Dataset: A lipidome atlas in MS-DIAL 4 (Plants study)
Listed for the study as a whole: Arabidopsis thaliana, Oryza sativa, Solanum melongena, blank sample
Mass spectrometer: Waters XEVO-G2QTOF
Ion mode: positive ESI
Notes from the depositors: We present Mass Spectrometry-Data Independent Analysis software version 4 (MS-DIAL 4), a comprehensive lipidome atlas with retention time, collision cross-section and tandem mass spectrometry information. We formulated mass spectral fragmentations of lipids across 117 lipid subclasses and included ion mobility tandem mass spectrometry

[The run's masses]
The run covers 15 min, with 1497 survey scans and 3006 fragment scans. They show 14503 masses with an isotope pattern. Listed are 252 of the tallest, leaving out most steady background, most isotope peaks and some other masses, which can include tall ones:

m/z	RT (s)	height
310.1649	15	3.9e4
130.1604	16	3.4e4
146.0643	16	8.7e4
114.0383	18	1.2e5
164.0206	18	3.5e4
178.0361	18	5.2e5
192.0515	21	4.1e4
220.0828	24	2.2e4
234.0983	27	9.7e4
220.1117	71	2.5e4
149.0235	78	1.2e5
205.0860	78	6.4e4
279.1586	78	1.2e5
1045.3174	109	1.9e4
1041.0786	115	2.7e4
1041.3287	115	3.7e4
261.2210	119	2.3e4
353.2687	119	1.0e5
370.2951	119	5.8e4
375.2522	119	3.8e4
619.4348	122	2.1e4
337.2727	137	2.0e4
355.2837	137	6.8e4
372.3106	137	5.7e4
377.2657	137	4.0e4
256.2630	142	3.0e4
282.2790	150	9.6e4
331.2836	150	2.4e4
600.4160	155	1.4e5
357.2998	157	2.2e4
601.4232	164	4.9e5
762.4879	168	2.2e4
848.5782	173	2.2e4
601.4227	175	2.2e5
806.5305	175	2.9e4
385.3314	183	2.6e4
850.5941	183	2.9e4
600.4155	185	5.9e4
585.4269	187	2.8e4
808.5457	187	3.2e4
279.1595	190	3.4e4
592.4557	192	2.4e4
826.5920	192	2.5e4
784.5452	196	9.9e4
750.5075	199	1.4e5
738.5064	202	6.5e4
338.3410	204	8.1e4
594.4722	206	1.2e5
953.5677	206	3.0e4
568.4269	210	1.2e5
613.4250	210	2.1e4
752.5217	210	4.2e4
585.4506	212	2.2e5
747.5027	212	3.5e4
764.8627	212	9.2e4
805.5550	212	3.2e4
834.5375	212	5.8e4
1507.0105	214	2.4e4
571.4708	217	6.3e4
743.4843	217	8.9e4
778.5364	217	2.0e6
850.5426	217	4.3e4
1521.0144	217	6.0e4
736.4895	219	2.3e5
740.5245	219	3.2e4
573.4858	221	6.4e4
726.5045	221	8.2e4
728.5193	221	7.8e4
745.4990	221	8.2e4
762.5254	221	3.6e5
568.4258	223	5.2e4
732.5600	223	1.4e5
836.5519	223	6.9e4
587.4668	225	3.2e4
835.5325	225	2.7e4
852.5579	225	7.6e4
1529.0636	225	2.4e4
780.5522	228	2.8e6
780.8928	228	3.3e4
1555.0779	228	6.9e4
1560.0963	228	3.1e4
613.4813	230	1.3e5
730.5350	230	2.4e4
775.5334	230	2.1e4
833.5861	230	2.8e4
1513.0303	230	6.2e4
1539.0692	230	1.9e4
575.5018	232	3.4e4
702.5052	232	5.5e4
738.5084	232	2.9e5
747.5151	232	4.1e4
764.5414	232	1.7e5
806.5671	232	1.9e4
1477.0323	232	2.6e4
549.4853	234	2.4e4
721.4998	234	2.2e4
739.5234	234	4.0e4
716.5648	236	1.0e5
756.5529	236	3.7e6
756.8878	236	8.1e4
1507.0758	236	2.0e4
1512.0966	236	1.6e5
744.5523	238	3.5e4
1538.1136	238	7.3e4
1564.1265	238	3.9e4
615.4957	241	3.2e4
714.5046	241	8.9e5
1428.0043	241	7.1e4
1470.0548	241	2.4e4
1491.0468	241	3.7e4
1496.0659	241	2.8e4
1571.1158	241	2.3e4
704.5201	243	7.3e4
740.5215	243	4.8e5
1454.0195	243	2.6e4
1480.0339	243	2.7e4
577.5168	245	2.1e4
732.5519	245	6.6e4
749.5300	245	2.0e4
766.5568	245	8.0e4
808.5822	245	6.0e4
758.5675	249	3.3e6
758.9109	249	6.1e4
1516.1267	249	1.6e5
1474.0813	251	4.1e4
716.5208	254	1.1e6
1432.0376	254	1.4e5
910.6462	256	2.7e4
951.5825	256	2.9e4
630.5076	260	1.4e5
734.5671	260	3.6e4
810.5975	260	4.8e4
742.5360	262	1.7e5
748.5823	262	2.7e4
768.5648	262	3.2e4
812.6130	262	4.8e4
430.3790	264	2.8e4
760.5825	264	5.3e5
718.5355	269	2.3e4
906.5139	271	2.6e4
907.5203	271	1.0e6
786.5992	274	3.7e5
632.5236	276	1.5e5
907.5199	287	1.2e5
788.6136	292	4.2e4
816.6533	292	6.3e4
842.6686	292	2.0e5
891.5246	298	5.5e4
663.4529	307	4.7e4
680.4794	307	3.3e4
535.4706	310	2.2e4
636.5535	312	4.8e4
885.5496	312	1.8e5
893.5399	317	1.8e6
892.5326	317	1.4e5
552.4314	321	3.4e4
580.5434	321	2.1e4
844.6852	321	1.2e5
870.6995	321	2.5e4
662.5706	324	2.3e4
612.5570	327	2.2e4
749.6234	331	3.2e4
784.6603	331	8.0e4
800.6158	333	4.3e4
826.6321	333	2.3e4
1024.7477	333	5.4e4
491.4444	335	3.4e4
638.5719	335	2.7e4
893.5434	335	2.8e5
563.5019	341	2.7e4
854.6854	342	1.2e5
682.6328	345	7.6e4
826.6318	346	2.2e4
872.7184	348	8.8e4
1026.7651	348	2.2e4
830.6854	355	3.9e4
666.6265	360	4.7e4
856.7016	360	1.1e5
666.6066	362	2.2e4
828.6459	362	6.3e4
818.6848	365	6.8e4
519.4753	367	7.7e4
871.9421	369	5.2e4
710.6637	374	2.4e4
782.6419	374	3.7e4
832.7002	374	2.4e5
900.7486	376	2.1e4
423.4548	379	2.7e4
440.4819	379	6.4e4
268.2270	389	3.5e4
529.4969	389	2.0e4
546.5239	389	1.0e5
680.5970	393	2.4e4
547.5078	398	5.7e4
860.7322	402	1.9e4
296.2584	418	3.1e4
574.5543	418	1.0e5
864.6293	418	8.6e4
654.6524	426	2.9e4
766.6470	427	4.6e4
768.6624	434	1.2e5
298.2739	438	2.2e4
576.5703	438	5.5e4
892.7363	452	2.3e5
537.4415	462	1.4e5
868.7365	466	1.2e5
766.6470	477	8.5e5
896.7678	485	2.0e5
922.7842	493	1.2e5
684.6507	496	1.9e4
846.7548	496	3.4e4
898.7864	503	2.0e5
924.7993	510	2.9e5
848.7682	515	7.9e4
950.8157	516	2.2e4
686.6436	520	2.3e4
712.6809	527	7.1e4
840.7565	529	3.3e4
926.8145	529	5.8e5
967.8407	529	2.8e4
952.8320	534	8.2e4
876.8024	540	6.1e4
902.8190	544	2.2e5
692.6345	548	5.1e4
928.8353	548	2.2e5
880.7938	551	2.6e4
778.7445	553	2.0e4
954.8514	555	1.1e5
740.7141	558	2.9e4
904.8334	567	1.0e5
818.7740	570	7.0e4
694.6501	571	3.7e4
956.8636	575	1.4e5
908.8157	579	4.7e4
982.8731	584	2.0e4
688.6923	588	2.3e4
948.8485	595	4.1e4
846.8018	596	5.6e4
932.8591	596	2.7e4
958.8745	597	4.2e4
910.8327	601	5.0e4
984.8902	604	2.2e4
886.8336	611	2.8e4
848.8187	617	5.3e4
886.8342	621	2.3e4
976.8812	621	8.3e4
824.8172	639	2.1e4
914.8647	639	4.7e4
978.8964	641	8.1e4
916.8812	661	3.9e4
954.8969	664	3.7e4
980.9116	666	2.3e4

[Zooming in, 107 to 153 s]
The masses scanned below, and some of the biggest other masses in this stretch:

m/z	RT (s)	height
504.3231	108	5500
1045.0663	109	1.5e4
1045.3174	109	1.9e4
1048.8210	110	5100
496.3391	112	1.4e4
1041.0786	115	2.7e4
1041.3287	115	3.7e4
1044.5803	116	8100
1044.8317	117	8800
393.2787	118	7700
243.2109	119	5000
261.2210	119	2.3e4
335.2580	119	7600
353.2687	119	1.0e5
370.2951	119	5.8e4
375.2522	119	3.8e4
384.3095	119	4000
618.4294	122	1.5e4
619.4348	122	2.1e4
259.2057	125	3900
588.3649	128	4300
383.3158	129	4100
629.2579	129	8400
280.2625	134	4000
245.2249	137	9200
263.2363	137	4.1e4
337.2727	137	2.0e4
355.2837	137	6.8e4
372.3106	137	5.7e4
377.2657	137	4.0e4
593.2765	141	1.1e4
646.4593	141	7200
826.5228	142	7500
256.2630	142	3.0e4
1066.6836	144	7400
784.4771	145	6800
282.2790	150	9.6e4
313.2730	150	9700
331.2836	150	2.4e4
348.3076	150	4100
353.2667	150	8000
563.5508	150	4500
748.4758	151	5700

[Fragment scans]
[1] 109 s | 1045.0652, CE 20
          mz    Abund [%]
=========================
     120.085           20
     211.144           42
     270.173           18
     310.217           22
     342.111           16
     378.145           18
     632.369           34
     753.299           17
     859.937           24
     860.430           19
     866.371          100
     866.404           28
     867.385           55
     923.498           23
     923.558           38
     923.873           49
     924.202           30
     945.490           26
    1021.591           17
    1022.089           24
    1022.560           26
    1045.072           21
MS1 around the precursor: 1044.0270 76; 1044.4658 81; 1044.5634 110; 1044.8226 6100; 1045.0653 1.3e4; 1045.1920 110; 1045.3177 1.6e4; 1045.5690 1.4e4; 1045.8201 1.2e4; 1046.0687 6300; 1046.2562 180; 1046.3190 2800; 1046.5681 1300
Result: Likely multiply charged ion. Another ion of the same compound would help confirm this. Estimated probability 0.90. The spectrum may be mixed.

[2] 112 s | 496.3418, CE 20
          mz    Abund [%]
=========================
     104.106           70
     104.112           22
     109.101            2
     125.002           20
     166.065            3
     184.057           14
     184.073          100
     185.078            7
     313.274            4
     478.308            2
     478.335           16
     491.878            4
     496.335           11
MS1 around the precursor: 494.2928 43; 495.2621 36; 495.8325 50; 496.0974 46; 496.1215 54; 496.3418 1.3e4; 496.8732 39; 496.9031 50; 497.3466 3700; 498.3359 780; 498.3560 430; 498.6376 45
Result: lysophosphatidylcholine; LPC 16:0; C24H50NO7P; [M+H]+.
Assigned peaks: 104.106 = C5H14NO+; 184.073 = C5H15NO4P+; 496.335 = precursor

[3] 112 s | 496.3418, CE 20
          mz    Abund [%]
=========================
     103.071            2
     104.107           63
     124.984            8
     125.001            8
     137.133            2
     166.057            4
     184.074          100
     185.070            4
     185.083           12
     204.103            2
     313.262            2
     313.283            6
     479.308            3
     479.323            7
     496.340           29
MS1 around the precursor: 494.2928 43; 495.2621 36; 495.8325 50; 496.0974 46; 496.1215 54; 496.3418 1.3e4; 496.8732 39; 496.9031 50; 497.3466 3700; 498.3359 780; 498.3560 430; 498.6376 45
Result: Fragments are those of a lysophosphatidylcholine. Mass fits LPC 16:0, C24H50NO7P, as [M+H]+. Branching and the place of the chain on the backbone are not determined.
Assigned peaks: 104.107 = C5H14NO+; 125.001 = C2H6O4P+; 496.340 = precursor

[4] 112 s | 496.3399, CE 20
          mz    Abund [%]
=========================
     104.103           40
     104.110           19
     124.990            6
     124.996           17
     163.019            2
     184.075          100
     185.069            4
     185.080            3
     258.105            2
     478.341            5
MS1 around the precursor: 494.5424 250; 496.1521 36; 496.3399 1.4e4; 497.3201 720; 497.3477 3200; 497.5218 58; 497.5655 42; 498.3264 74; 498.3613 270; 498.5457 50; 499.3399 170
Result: Composition C24H51NO7P+; not identified further. Estimated probability 0.99. Class: Glycerophospholipids.

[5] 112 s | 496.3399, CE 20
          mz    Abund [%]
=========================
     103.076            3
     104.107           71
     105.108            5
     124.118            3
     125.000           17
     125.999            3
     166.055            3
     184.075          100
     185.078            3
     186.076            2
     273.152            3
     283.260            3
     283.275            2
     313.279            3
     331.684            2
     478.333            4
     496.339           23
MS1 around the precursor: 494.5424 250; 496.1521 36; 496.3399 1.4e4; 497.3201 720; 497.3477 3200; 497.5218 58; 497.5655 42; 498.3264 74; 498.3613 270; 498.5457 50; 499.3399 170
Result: Lipid: LPC 16:0 (C24H50NO7P, [M+H]+).
Assigned peaks: 104.107 = C5H14NO+; 125.000 = C2H6O4P+; 496.339 = precursor

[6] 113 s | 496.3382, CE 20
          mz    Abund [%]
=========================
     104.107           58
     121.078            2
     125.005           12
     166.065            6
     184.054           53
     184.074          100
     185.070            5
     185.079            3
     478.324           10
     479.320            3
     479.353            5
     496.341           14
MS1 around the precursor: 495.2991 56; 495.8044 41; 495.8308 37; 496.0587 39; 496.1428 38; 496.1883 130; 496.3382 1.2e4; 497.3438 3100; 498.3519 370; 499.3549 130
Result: LPC 16:0, C24H50NO7P, [M+H]+; lysophosphatidylcholine by its class-specific fragments.
Assigned peaks: 104.107 = C5H14NO+; 166.065 = C12H8N+; 496.341 = precursor

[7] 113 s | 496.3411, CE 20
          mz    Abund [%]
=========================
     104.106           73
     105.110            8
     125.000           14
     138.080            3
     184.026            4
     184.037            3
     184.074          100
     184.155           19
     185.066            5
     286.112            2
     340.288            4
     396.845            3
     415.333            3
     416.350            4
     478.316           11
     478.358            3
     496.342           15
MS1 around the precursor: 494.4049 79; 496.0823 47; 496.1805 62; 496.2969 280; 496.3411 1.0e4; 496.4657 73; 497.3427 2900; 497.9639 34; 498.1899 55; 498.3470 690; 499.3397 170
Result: [M+H]+ of LPC 16:0, C24H50NO7P (rule-based lipid annotation).
Assigned peaks: 104.106 = C5H14NO+; 125.000 = C2H6O4P+; 184.074 = C5H15NO4P+; 496.342 = precursor

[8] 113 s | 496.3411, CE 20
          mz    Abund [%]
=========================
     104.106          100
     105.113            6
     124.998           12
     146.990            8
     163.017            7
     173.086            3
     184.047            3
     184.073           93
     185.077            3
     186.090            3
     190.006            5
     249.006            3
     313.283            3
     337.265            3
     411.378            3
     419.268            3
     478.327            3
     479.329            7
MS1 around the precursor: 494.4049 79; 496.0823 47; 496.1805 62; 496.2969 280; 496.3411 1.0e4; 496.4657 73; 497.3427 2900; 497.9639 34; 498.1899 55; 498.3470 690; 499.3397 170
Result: Lipid: LPC 16:0 (C24H50NO7P, [M+H]+).
Assigned peaks: 104.106 = C5H14NO+; 184.073 = C5H15NO4P+

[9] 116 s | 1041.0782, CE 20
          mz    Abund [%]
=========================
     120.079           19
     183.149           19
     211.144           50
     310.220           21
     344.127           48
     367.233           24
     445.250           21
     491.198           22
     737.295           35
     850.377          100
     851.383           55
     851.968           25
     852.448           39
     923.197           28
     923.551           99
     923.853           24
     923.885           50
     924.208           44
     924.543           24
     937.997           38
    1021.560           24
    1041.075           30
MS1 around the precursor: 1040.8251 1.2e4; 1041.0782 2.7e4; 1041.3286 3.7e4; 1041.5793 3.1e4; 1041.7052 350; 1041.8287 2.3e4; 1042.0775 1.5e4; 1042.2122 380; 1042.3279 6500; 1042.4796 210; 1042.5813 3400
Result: Likely multiply charged ion. Another ion of the same compound would help confirm this. Estimated probability 0.90. The spectrum may be mixed.

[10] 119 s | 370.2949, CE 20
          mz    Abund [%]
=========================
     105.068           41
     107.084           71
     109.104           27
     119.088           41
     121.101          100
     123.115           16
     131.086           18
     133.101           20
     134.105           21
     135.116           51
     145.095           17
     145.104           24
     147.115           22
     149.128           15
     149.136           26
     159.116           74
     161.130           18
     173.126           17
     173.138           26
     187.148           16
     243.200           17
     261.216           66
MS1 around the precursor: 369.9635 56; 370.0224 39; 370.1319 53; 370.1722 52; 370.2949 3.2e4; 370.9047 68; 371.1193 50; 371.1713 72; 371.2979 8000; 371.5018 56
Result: Composition C21H40NO4+; not identified further. This scan alone may not settle the call. Much of the strong signal is not assigned to this ion.

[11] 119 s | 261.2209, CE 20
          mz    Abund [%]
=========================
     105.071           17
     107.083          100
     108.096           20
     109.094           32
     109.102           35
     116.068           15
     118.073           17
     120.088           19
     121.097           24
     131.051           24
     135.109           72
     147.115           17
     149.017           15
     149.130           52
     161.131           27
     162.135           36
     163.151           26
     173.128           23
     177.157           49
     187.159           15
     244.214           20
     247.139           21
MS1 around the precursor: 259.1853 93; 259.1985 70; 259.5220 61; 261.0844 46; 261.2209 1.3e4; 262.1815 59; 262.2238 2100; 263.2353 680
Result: Composition C18H29O+; not identified further. May be an in-source fragment. Much of the strong signal is not assigned to this ion.

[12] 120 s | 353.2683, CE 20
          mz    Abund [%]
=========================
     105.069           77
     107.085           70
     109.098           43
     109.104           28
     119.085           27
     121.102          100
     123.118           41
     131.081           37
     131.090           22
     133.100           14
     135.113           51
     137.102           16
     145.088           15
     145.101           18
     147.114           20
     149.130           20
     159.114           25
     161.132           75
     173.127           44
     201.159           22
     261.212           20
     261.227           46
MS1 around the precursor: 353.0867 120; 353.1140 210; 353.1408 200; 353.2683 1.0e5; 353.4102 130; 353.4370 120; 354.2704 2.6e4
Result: Comes out with scan 10, and the two masses fit one molecule, C21H36O4, as [M+NH4]+ there and [M+H]+ here. The ion is then C21H37O4+.

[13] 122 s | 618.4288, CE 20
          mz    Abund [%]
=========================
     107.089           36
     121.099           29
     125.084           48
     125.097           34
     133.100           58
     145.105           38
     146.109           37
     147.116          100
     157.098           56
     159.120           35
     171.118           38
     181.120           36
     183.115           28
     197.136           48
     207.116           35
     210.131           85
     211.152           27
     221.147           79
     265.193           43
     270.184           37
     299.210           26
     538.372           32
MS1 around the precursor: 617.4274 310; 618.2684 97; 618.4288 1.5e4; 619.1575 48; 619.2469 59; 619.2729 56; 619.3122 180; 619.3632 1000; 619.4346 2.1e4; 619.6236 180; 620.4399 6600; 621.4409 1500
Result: Fragments with one fitting formula: 147.116 C11H15+, 125.097 C8H13O+.

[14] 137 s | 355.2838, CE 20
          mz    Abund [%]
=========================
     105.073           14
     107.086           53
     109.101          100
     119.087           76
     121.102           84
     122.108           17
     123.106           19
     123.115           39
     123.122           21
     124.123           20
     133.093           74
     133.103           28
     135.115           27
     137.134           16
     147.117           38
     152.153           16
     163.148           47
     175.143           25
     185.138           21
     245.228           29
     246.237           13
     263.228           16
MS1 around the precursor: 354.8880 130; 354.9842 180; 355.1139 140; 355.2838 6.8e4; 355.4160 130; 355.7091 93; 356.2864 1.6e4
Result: Composition C21H39O4+; not identified further.

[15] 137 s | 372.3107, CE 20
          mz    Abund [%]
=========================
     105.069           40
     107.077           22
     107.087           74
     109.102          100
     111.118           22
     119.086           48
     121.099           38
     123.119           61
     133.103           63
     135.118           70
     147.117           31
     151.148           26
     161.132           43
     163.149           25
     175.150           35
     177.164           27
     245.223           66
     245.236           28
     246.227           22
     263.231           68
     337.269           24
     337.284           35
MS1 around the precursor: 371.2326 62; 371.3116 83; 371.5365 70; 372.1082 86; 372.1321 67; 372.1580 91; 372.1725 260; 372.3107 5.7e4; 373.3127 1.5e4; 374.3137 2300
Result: Appears at about the same time as scan 14, and the two masses fit one molecule, C21H38O4, as [M+H]+ there and [M+NH4]+ here. The ion is then C21H42NO4+.

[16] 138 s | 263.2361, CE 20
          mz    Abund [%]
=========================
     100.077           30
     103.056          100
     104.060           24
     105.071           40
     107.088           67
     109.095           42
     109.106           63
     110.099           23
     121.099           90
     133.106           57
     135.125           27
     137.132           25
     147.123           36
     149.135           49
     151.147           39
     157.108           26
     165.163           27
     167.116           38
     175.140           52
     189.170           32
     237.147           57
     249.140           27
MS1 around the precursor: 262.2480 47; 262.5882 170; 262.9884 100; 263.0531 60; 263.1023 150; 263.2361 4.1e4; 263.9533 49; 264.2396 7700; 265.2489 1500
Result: Best ion formula, uncertain: C18H31O+. Much of the strong signal is not assigned to this ion.

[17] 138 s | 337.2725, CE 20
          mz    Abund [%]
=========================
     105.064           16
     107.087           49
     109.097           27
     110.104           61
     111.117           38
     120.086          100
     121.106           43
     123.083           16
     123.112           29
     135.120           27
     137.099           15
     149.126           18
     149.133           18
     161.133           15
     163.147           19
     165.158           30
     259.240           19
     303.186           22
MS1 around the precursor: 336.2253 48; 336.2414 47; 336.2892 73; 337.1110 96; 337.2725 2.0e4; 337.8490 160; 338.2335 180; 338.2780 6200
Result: Best ion formula, uncertain: C21H37O3+. Much of the strong signal is not assigned to this ion.

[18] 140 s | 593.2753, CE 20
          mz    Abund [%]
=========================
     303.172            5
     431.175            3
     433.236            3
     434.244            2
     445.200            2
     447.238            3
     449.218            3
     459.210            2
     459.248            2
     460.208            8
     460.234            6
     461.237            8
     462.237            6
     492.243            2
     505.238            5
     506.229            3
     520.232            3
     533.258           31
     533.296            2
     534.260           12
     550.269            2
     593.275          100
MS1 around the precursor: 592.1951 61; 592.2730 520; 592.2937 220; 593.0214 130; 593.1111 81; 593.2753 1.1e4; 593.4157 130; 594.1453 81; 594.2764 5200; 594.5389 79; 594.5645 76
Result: Neutral losses: C2H4O2 to 533.258, C5H8O4 to 461.237.

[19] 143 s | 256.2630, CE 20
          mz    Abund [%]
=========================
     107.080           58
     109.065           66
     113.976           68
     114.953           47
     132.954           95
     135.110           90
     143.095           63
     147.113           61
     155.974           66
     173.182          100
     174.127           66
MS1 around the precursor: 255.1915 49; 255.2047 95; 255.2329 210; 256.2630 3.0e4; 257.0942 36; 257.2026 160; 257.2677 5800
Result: Best ion formula, uncertain: C16H34NO+. This scan alone may not settle the call. Much of the strong signal is not assigned to this ion.

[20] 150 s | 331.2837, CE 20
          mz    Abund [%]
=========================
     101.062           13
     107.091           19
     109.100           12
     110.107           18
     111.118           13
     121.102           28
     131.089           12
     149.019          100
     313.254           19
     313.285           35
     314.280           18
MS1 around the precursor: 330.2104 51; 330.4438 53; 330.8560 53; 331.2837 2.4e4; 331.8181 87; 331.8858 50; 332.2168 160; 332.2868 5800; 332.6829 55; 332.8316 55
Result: Likely formula C19H38O4 ([M+H]+, ion C19H39O4+). Much of the strong signal is not assigned to this ion.

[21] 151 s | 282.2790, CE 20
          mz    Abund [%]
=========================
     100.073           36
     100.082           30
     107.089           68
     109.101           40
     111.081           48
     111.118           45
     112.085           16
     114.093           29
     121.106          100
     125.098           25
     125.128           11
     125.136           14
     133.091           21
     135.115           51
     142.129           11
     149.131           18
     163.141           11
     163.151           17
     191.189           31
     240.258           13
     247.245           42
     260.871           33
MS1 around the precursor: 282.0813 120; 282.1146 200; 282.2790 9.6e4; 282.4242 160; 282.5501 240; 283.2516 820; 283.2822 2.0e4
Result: Best ion formula, uncertain: C18H36NO+. Much of the strong signal is not assigned to this ion.

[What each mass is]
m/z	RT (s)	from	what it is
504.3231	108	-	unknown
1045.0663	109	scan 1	probably a multiply charged ion
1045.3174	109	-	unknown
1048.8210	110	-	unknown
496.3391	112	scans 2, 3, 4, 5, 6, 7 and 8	LPC 16:0, C24H50NO7P [M+H]+
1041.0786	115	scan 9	probably a multiply charged ion
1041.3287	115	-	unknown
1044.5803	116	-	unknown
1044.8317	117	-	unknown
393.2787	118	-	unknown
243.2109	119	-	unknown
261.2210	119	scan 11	probably C18H29O+ (the spectrum may be mixed)
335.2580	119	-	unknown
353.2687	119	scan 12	probably C21H37O4+ (the spectrum may be mixed), which with 375.2522 and 370.2951 fits [M+H]+ of C21H36O4
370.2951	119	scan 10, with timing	probably [M+NH4]+ of the molecule that gives 353.2687 (C21H36O4)
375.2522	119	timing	probably [M+Na]+ of the molecule that gives 353.2687 (C21H36O4)
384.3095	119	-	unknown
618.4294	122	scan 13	unknown
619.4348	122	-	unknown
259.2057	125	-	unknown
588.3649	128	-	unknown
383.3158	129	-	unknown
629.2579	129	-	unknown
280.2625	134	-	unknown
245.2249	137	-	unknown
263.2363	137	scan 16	tentatively C18H31O+ (the spectrum may be mixed)
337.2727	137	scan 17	tentatively C21H37O3+ (the spectrum may be mixed)
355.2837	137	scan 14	probably C21H39O4+, which with 377.2657 and 372.3106 fits [M+H]+ of C21H38O4
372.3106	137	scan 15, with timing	probably [M+NH4]+ of the molecule that gives 355.2837 (C21H38O4)
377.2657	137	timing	probably [M+Na]+ of the molecule that gives 355.2837 (C21H38O4)
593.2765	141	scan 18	unknown
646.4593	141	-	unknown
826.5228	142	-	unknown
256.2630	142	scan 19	tentatively C16H34NO+ (the spectrum may be mixed)
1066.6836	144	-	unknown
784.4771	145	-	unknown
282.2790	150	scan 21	tentatively C18H36NO+ (the spectrum may be mixed)
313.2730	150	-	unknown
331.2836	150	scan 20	probably C19H38O4 [M+H]+ (the spectrum may be mixed)
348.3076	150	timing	probably [M+NH4]+ of the molecule that gives 331.2836 (C19H38O4)
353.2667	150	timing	probably [M+Na]+ of the molecule that gives 331.2836 (C19H38O4)
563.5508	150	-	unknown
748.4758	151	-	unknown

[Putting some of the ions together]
- At 119 s, 3 masses probably come from one molecule, C21H36O4: 353.2687 [M+H]+, 375.2522 [M+Na]+ and 370.2951 [M+NH4]+.
- At 137 s, 3 masses probably come from one molecule, C21H38O4: 355.2837 [M+H]+, 377.2657 [M+Na]+ and 372.3106 [M+NH4]+.
- At 150 s, 3 masses probably come from one molecule, C19H38O4: 331.2836 [M+H]+, 353.2667 [M+Na]+ and 348.3076 [M+NH4]+.